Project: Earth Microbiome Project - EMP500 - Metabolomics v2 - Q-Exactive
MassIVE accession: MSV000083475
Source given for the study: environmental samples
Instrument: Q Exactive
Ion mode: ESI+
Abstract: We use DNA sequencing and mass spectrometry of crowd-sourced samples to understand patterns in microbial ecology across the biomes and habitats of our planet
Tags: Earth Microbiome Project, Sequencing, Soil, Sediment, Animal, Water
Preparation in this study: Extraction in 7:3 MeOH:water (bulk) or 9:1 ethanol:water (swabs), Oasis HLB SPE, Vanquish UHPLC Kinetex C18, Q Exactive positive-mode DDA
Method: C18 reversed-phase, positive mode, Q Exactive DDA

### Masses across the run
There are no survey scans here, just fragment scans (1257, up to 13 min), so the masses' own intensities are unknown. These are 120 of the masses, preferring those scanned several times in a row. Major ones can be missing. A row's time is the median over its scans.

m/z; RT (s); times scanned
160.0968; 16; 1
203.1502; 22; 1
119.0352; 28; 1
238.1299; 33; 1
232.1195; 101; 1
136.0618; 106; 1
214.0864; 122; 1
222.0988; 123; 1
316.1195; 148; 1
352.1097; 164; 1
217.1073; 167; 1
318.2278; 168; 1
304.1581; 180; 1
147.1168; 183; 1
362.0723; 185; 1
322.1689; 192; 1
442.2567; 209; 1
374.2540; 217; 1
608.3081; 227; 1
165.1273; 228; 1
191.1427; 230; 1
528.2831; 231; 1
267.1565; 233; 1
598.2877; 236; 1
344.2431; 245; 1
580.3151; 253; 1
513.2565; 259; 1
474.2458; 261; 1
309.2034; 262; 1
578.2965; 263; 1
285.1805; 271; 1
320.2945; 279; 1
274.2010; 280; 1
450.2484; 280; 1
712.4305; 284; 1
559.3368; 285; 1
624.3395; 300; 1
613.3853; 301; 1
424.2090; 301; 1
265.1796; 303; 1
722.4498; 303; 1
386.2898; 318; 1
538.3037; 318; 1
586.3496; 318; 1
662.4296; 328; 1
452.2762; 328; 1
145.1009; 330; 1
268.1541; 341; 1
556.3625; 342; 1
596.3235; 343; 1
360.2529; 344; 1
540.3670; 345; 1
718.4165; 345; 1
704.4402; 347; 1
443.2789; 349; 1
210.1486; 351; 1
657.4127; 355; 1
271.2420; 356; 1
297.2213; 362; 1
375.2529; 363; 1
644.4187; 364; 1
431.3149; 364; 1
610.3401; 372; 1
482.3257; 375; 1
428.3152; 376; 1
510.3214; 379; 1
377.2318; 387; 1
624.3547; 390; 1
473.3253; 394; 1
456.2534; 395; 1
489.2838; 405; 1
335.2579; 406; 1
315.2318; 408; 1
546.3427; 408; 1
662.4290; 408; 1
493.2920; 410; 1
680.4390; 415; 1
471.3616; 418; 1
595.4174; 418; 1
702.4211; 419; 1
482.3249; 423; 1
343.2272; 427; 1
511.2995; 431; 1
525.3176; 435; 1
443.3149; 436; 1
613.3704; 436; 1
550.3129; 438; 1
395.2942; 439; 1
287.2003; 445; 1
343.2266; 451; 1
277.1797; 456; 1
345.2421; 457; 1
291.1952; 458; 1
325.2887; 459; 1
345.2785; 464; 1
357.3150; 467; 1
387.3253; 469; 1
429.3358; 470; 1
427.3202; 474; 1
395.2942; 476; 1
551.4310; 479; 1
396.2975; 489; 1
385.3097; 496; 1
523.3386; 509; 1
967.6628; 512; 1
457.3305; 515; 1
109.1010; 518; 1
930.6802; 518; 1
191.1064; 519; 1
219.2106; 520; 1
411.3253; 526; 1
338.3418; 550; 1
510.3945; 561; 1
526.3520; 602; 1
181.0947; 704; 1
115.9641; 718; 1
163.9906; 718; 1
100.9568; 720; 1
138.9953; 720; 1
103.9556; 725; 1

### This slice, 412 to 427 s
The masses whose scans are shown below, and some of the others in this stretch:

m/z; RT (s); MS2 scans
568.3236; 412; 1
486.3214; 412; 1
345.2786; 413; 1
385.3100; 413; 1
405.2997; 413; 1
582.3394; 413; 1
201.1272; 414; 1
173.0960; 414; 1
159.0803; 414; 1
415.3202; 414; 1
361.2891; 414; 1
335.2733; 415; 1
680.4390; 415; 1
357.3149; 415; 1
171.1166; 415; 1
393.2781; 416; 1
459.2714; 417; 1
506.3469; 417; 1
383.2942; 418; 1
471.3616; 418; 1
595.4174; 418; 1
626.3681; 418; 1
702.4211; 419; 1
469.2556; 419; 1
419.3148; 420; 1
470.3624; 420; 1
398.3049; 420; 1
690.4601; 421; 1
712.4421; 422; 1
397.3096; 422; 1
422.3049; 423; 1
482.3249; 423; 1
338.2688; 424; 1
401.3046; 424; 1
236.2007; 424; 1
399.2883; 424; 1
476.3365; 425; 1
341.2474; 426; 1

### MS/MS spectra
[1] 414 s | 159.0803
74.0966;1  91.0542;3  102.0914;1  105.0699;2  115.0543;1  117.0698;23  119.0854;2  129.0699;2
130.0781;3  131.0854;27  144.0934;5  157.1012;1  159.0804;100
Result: Composition C11H11O+; not identified further.
Fragment ions: 91.0542 C7H7+ loss of C4H4O; 105.0699 C8H9+ loss of C3H2O; 115.0543 C9H7+ loss of C2H4O; 117.0698 C9H9+ loss of C2H2O; 129.0699 C10H9+ loss of CH2O; 131.0854 C10H11+ loss of CO; 159.0804 C11H11O+ (precursor)

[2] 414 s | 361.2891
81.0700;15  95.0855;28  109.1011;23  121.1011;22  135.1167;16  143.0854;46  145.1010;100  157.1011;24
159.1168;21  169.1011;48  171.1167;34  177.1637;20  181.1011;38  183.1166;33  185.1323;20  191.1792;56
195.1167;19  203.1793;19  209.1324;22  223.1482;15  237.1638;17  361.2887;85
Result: Best ion formula, uncertain: C27H37+. A better scan would help confirm this.
Fragment ions: 81.0700 C6H9+; 95.0855 C7H11+; 109.1011 C8H13+; 143.0854 C11H11+; 145.1010 C11H13+; 157.1011 C12H13+; 159.1168 C12H15+; 169.1011 C13H13+ loss of C14H24; 171.1167 C13H15+ loss of C14H22; 177.1637 C13H21+ loss of C14H16; 181.1011 C14H13+ loss of C13H24; 183.1166 C14H15+ loss of C13H22; 185.1323 C14H17+ loss of C13H20; 191.1792 C14H23+ loss of C13H14; 195.1167 C15H15+ loss of C12H22; 203.1793 C15H23+ loss of C12H14; 209.1324 C16H17+ loss of C11H20; 223.1482 C17H19+ loss of C10H18; 237.1638 C18H21+ loss of C9H16; 361.2887 C27H37+ (precursor)

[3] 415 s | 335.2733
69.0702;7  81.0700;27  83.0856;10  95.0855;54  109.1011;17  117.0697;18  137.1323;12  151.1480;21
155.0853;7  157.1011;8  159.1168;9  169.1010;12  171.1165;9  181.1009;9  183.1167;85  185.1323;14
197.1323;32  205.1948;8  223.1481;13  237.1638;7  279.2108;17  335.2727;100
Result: Best ion formula, uncertain: C25H35+.
Fragment ions: 69.0702 C5H9+; 81.0700 C6H9+; 83.0856 C6H11+; 95.0855 C7H11+; 109.1011 C8H13+; 117.0697 C9H9+; 137.1323 C10H17+ loss of C15H18; 151.1480 C11H19+ loss of C14H16; 155.0853 C12H11+ loss of C13H24; 157.1011 C12H13+ loss of C13H22; 159.1168 C12H15+ loss of C13H20; 169.1010 C13H13+ loss of C12H22; 171.1165 C13H15+ loss of C12H20; 181.1009 C14H13+ loss of C11H22; 183.1167 C14H15+ loss of C11H20; 185.1323 C14H17+ loss of C11H18; 197.1323 C15H17+ loss of C10H18; 205.1948 C15H25+ loss of C10H10; 223.1481 C17H19+ loss of C8H16; 237.1638 C18H21+ loss of C7H14; 279.2108 C21H27+ loss of C4H8; 335.2727 C25H35+ (precursor)

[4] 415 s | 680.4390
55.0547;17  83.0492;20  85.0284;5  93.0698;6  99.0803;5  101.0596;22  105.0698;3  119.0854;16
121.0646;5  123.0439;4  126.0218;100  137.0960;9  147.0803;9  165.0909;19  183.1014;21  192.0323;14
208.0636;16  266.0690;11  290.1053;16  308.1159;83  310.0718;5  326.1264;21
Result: Tentatively Carteriosulfonic acid C, CCCCCC=CC(O)CCCCCCCCCCCCCC(=O)OC(C)CC(O)C(O)CC(O)CCC(=O)NCCS(=O)(=O)O or a related isomer (C34H65NO10S, [M+H]+).
Candidates for C34H65NO10S [M+H]+, with the chance of each: Carteriosulfonic acid C, CCCCCC=CC(O)CCCCCCCCCCCCCC(=O)OC(C)CC(O)C(O)CC(O)CCC(=O)NCCS(=O)(=O)O 0.32; none of these 0.68
Fragment ions: 55.0547 C4H7+; 83.0492 C5H7O+; 85.0284 C4H5O2+; 93.0698 C7H9+; 99.0803 C6H11O+; 101.0596 C5H9O2+; 119.0854 C9H11+; 121.0646 C8H9O+; 126.0218 C2H8NO3S+; 137.0960 C9H13O+; 147.0803 C10H11O+; 165.0909 C10H13O2+; 183.1014 C10H15O3+; 192.0323 C6H10NO4S+; 208.0636 C7H14NO4S+; 266.0690 C9H16NO6S+; 290.1053 C12H20NO5S+; 308.1159 C12H22NO6S+; 326.1264 C12H24NO7S+

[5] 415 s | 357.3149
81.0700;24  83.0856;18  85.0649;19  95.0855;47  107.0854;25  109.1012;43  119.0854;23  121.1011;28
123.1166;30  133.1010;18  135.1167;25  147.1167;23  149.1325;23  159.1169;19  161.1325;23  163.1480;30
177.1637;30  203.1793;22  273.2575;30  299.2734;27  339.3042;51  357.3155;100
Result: Composition C25H41O+; not identified further.
Fragment ions: 81.0700 C6H9+; 83.0856 C6H11+; 85.0649 C5H9O+; 95.0855 C7H11+; 107.0854 C8H11+; 109.1012 C8H13+; 119.0854 C9H11+; 147.1167 C11H15+; 149.1325 C11H17+; 159.1169 C12H15+ loss of C13H26O; 161.1325 C12H17+ loss of C13H24O; 163.1480 C12H19+ loss of C13H22O; 177.1637 C13H21+ loss of C12H20O; 203.1793 C15H23+ loss of C10H18O; 273.2575 C20H33+ loss of C5H8O; 299.2734 C22H35+ loss of C3H6O; 339.3042 C25H39+ loss of H2O; 357.3155 C25H41O+ (precursor)

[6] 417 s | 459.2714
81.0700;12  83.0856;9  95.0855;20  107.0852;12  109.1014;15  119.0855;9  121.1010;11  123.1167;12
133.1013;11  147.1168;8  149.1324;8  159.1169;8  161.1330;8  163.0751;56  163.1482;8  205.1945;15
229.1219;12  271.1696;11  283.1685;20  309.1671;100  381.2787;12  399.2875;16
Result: Small ions: 163.1482 C12H19+, 161.1330 C12H17+, 159.1169 C12H15+, 149.1324 C11H17+, 147.1168 C11H15+, 119.0855 C9H11+, 109.1014 C8H13+, 107.0852 C8H11+, 95.0855 C7H11+, 83.0856 C6H11+, 81.0700 C6H9+.

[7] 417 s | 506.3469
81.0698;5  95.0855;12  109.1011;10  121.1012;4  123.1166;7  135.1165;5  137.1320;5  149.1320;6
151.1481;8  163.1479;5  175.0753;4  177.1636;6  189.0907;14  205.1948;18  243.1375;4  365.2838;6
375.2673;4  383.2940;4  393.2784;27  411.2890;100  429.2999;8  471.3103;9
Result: Composition C29H48NO6+; not identified further.
Fragment ions: 81.0698 C6H9+; 95.0855 C7H11+; 109.1011 C8H13+; 137.1320 C10H17+; 149.1320 C11H17+; 151.1481 C11H19+; 163.1479 C12H19+; 177.1636 C13H21+; 189.0907 C12H13O2+; 205.1948 C15H25+; 365.2838 C26H37O+; 375.2673 C27H35O+; 393.2784 C27H37O2+; 411.2890 C27H39O3+; 429.2999 C27H41O4+ loss of C2H7NO2; 471.3103 C29H43O5+ loss of H2O + NH3

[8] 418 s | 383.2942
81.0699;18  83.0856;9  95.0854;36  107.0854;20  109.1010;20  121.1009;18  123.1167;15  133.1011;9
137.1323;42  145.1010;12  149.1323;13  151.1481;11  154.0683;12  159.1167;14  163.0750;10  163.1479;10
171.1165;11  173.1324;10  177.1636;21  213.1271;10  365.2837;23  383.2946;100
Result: Composition C26H39O2+; not identified further.
Fragment ions: 81.0699 C6H9+; 83.0856 C6H11+; 95.0854 C7H11+; 107.0854 C8H11+; 109.1010 C8H13+; 137.1323 C10H17+; 145.1010 C11H13+; 149.1323 C11H17+; 151.1481 C11H19+; 159.1167 C12H15+; 163.0750 C10H11O2+; 163.1479 C12H19+; 171.1165 C13H15+; 173.1324 C13H17+; 177.1636 C13H21+; 213.1271 C15H17O+ loss of C11H22O; 365.2837 C26H37O+ loss of H2O; 383.2946 C26H39O2+ (precursor)

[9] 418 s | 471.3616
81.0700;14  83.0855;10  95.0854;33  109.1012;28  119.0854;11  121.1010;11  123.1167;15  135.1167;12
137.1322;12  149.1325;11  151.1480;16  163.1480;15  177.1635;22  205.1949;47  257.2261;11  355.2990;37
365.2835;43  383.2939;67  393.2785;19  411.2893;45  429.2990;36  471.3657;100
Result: Small ions: 163.1480 C12H19+, 151.1480 C11H19+, 149.1325 C11H17+, 137.1322 C10H17+, 119.0854 C9H11+, 109.1012 C8H13+, 95.0854 C7H11+, 83.0855 C6H11+, 81.0700 C6H9+.

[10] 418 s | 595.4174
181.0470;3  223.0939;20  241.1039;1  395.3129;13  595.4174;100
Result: Ion C32H60NaO8+, likely [M+Na]+ of C32H60O8; structure open.
Fragment ions: 181.0470 C7H10NaO4+; 223.0939 C10H16NaO4+; 395.3129 C22H44NaO4+; 595.4174 C32H60NaO8+ (precursor)

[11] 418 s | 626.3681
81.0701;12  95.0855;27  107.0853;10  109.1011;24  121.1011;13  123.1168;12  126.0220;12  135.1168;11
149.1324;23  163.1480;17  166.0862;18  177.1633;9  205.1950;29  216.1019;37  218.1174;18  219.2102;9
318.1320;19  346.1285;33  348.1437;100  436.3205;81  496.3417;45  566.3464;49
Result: Candidate ion formulas, none certain: C36H52NO8+ 0.72. If C36H52NO8+: assigned product ions: 566.3464 C34H48NO6+, 496.3417 C31H46NO4+, 436.3205 C29H42NO2+, 348.1437 C18H22NO6+, 346.1285 C18H20NO6+, 219.2102 C16H27+, 218.1174 C13H16NO2+, 216.1019 C13H14NO2+, 205.1950 C15H25+, 177.1633 C13H21+, 166.0862 C9H12NO2+, 163.1480 C12H19+, 149.1324 C11H17+, 109.1011 C8H13+, 107.0853 C8H11+, 95.0855 C7H11+, 81.0701 C6H9+. Losses from the precursor: C2H4O2 to 566.3464.

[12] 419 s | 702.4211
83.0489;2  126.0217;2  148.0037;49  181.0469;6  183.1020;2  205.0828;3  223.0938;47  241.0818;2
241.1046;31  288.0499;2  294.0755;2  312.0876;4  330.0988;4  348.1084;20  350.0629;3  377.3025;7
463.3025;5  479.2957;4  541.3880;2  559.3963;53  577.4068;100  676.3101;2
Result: Comes out with scan 4, and together they fit one molecule, C34H65NO10S, as [M+H]+ there and [M+Na]+ here. So this ion is probably C34H65NNaO10S+.
Fragment ions: 181.0469 C7H10NaO4+; 223.0938 C10H16NaO4+; 377.3025 C22H42NaO3+; 463.3025 C25H44NaO6+; 479.2957 C25H44NaO7+; 577.4068 C32H58NaO7+ loss of C2H7NO3S

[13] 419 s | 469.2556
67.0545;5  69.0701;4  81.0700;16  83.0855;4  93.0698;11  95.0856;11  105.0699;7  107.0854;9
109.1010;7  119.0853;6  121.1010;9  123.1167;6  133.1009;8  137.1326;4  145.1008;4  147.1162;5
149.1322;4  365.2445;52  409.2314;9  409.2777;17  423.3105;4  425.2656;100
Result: Ion C26H38NaO6+, likely [M+Na]+ of C26H38O6; structure open.
Fragment ions: 67.0545 C5H7+; 81.0700 C6H9+; 93.0698 C7H9+; 95.0856 C7H11+; 105.0699 C8H9+; 107.0854 C8H11+; 109.1010 C8H13+; 119.0853 C9H11+; 137.1326 C10H17+; 147.1162 C11H15+; 149.1322 C11H17+; 365.2445 C23H34NaO2+ loss of C3H4O4; 425.2656 C25H38NaO4+ loss of CO2

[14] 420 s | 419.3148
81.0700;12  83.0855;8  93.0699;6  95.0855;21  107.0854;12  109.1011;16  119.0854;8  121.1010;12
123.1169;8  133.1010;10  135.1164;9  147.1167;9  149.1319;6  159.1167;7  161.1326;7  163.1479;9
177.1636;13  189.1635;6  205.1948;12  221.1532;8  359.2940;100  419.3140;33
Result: Composition C26H43O4+; not identified further.
Fragment ions: 81.0700 C6H9+; 83.0855 C6H11+; 93.0699 C7H9+; 95.0855 C7H11+; 107.0854 C8H11+; 109.1011 C8H13+; 119.0854 C9H11+; 147.1167 C11H15+; 149.1319 C11H17+; 159.1167 C12H15+; 161.1326 C12H17+; 163.1479 C12H19+; 177.1636 C13H21+; 189.1635 C14H21+; 205.1948 C15H25+; 221.1532 C14H21O2+ loss of C12H22O2; 359.2940 C24H39O2+ loss of C2H4O2; 419.3140 C26H43O4+ (precursor)

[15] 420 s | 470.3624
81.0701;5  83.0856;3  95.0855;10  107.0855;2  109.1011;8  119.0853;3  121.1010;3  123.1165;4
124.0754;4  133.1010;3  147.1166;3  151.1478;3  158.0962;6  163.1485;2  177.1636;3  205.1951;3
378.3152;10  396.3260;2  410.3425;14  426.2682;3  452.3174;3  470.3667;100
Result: Candidate ion formulas, none certain: C30H48NO3+ 0.88. If C30H48NO3+: fragments: 410.3425 C28H44NO+, 396.3260 C27H42NO+, 378.3152 C27H40N+, 205.1951 C15H25+, 177.1636 C13H21+, 163.1485 C12H19+, 158.0962 C11H12N+, 151.1478 C11H19+, 147.1166 C11H15+, 124.0754 C7H10NO+, 119.0853 C9H11+, 109.1011 C8H13+, 107.0855 C8H11+, 95.0855 C7H11+, 83.0856 C6H11+, 81.0701 C6H9+. Losses from the precursor: C2H4O2 to 410.3425.

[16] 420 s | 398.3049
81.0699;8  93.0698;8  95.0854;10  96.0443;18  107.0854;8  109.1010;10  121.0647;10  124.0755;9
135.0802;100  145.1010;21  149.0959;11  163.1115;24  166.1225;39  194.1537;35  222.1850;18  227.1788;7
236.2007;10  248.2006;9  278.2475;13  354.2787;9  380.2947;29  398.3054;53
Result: Composition C26H40NO2+; not identified further.
Fragment ions: 81.0699 C6H9+; 93.0698 C7H9+; 95.0854 C7H11+; 96.0443 C5H6NO+; 107.0854 C8H11+; 109.1010 C8H13+; 121.0647 C8H9O+; 124.0755 C7H10NO+; 135.0802 C9H11O+; 145.1010 C11H13+; 149.0959 C10H13O+; 163.1115 C11H15O+; 166.1225 C10H16NO+; 194.1537 C12H20NO+; 222.1850 C14H24NO+ loss of C12H16O; 227.1788 C17H23+ loss of C9H17NO2; 236.2007 C15H26NO+ loss of C11H14O; 248.2006 C16H26NO+ loss of C10H14O; 278.2475 C18H32NO+ loss of C8H8O; 354.2787 C24H36NO+ loss of C2H4O; 380.2947 C26H38NO+ loss of H2O; 398.3054 C26H40NO2+ (precursor)

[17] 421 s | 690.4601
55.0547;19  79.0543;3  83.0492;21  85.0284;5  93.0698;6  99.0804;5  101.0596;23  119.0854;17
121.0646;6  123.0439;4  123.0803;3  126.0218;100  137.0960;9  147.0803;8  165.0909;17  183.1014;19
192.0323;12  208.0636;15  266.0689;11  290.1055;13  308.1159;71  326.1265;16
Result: Candidate ion formulas, none certain: C36H68NO9S+ 0.69. If C36H68NO9S+: assigned ions: 326.1265 C12H24NO7S+, 308.1159 C12H22NO6S+, 290.1055 C12H20NO5S+, 266.0689 C9H16NO6S+, 208.0636 C7H14NO4S+, 192.0323 C6H10NO4S+, 183.1014 C10H15O3+, 165.0909 C10H13O2+, 147.0803 C10H11O+, 137.0960 C9H13O+, 121.0646 C8H9O+, 119.0854 C9H11+, 101.0596 C5H9O2+, 99.0804 C6H11O+, 93.0698 C7H9+, 85.0284 C4H5O2+, 83.0492 C5H7O+, 55.0547 C4H7+.

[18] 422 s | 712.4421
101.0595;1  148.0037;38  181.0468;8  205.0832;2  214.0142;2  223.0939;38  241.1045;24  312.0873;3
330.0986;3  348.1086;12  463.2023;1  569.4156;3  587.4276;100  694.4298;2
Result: Candidate ion formulas, none certain: C36H67NNaO9S+ 0.14.

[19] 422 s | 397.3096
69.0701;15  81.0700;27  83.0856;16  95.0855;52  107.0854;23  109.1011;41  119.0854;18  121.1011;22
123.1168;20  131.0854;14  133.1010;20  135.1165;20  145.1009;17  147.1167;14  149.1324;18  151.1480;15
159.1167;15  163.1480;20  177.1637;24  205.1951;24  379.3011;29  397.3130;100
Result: Small ions: 163.1480 C12H19+, 159.1167 C12H15+, 151.1480 C11H19+, 149.1324 C11H17+, 147.1167 C11H15+, 145.1009 C11H13+, 131.0854 C10H11+, 119.0854 C9H11+, 109.1011 C8H13+, 107.0854 C8H11+, 95.0855 C7H11+, 83.0856 C6H11+, 81.0700 C6H9+, 69.0701 C5H9+.

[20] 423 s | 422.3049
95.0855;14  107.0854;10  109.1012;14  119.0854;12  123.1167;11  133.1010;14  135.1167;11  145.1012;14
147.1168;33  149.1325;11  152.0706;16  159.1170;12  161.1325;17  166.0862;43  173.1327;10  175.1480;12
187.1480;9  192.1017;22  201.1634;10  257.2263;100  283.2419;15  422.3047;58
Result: Level 3: related to the [M+H]+ ion of a known compound, CC(C=CC1=C(C)CCCC1(C)C)=CC=CC(C)=CCNC(Cc1ccccc1)C(=O)O, with -C (-12.0000 Da). Ion C28H40NO2+, neutral C28H39NO2. Treat the relationship as a lead only.
Fragment ions: 95.0855 C7H11+; 107.0854 C8H11+; 109.1012 C8H13+; 119.0854 C9H11+; 145.1012 C11H13+; 147.1168 C11H15+; 149.1325 C11H17+; 159.1170 C12H15+; 161.1325 C12H17+; 166.0862 C9H12NO2+; 173.1327 C13H17+; 175.1480 C13H19+; 187.1480 C14H19+; 201.1634 C15H21+; 257.2263 C19H29+ loss of C9H11NO2; 422.3047 C28H40NO2+ (precursor)

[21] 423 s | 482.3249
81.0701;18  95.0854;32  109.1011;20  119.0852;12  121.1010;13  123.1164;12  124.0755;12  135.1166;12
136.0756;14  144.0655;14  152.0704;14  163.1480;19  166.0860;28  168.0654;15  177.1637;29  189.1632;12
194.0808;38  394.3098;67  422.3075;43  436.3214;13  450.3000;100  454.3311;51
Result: Candidate ion formulas, none certain: C30H44NO4+ 0.69. Top candidate: [M+H]+ of C30H43NO4. If C30H44NO4+: assigned product ions: 454.3311 C29H44NO3+, 450.3000 C29H40NO3+, 436.3214 C29H42NO2+, 394.3098 C27H40NO+, 194.0808 C10H12NO3+, 189.1632 C14H21+, 177.1637 C13H21+, 168.0654 C8H10NO3+, 166.0860 C9H12NO2+, 163.1480 C12H19+, 152.0704 C8H10NO2+, 144.0655 C6H10NO3+, 136.0756 C8H10NO+, 124.0755 C7H10NO+, 119.0852 C9H11+, 109.1011 C8H13+, 95.0854 C7H11+, 81.0701 C6H9+. Losses from the precursor: CO to 454.3311, CH4O to 450.3000.

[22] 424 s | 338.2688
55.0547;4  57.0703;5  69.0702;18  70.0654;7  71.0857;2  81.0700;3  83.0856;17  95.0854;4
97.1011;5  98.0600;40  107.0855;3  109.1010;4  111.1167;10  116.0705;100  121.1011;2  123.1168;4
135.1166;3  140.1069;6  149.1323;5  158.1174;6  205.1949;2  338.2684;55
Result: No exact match. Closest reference: FA 15:1 amide of glutamic acid ([M+H]+ 370.2588), shifted by -31.9898 (-O2). Formula C20H35NO3, [M+H]+. Treat the relationship as a lead only.
Fragment ions: 55.0547 C4H7+; 57.0703 C4H9+; 69.0702 C5H9+; 70.0654 C4H8N+; 71.0857 C5H11+; 81.0700 C6H9+; 83.0856 C6H11+; 95.0854 C7H11+; 97.1011 C7H13+; 98.0600 C5H8NO+; 107.0855 C8H11+; 109.1010 C8H13+; 111.1167 C8H15+; 116.0705 C5H10NO2+; 149.1323 C11H17+ loss of C9H19NO3; 205.1949 C15H25+ loss of C5H11NO3; 338.2684 C20H36NO3+ (precursor)

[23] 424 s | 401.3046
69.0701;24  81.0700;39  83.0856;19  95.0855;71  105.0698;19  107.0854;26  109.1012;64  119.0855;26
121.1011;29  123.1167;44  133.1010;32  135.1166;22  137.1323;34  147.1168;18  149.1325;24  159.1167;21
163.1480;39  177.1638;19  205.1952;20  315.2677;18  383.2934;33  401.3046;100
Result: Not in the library, but it fragments like Alpha-Boswellic acid (CC1(C)CCC2(C)CCC3(C)C(=CCC4C5(C)CCC(O)C(C)(C(=O)O)C5CCC43C)C2C1) offset by -56.0626 = -C4H8. So [M+H]+ of C26H40O3. Treat the relationship as a lead only.
Fragment ions: 69.0701 C5H9+; 81.0700 C6H9+; 83.0856 C6H11+; 95.0855 C7H11+; 105.0698 C8H9+; 107.0854 C8H11+; 109.1012 C8H13+; 119.0855 C9H11+; 137.1323 C10H17+; 147.1168 C11H15+; 149.1325 C11H17+; 159.1167 C12H15+; 163.1480 C12H19+; 177.1638 C13H21+; 205.1952 C15H25+ loss of C11H16O3; 383.2934 C26H39O2+ loss of H2O; 401.3046 C26H41O3+ (precursor)

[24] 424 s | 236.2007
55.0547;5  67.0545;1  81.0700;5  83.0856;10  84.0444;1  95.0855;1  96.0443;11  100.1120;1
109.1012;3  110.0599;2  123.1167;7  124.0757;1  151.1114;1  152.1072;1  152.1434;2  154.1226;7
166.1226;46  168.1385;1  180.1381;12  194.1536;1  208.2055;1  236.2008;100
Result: Ion C15H26NO+, likely [M+H]+ of C15H25NO; structure open.
Fragment ions: 55.0547 C4H7+ loss of C11H19NO; 81.0700 C6H9+ loss of C9H17NO; 83.0856 C6H11+ loss of C9H15NO; 96.0443 C5H6NO+ loss of C10H20; 109.1012 C8H13+ loss of C7H13NO; 110.0599 C6H8NO+ loss of C9H18; 154.1226 C9H16NO+ loss of C6H10; 166.1226 C10H16NO+ loss of C5H10; 180.1381 C11H18NO+ loss of C4H8; 236.2008 C15H26NO+ (precursor)

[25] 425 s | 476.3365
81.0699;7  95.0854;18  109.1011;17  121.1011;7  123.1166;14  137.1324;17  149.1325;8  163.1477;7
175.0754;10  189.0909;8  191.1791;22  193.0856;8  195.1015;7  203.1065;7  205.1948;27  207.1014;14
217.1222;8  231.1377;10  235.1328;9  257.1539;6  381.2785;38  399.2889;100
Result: Composition C28H46NO5+; not identified further. Class: Prenol lipids.
Fragment ions: 81.0699 C6H9+; 95.0854 C7H11+; 109.1011 C8H13+; 137.1324 C10H17+; 149.1325 C11H17+; 163.1477 C12H19+; 175.0754 C11H11O2+; 189.0909 C12H13O2+; 191.1791 C14H23+; 193.0856 C11H13O3+; 195.1015 C11H15O3+; 203.1065 C13H15O2+; 205.1948 C15H25+; 207.1014 C12H15O3+; 217.1222 C14H17O2+; 231.1377 C15H19O2+; 235.1328 C14H19O3+; 257.1539 C17H21O2+; 381.2785 C26H37O2+; 399.2889 C26H39O3+ loss of C2H7NO2

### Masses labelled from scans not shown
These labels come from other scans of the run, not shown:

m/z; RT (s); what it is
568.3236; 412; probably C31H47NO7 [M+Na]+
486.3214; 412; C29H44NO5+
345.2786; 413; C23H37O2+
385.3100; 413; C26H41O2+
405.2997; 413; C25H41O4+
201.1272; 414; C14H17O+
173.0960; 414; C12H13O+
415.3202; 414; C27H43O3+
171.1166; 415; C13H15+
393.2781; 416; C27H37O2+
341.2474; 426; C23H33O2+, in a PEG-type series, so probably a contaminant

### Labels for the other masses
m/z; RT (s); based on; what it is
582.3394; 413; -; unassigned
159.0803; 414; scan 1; C11H11O+
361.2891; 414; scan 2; tentatively C27H37+
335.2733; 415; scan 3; tentatively C25H35+
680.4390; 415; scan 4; tentatively Carteriosulfonic acid C or an isomer, C34H65NO10S [M+H]+
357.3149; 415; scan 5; C25H41O+
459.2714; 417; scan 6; unassigned
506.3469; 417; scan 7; C29H48NO6+
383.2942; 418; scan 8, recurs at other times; C26H39O2+ (perhaps background, or a peak's tail)
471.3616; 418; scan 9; unassigned
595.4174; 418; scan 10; probably C32H60O8 [M+Na]+
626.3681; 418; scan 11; unassigned
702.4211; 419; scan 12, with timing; probably [M+Na]+ of the molecule that gives 680.4390 (tentatively Carteriosulfonic acid C or an isomer)
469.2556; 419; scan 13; probably C26H38O6 [M+Na]+
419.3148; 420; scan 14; C26H43O4+
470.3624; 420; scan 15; unassigned
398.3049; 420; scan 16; C26H40NO2+
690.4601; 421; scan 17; unassigned
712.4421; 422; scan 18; unassigned
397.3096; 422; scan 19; unassigned
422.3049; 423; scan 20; probably C28H39NO2 [M+H]+
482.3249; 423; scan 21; unassigned
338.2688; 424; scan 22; probably C20H35NO3 [M+H]+
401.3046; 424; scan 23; probably C26H40O3 [M+H]+
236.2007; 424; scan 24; probably C15H25NO [M+H]+
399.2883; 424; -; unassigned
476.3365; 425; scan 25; C28H46NO5+

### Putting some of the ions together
- At 415 s, 2 masses probably come from one molecule, tentatively Carteriosulfonic acid C or an isomer (C34H65NO10S): 680.4390 [M+H]+ and 702.4211 [M+Na]+.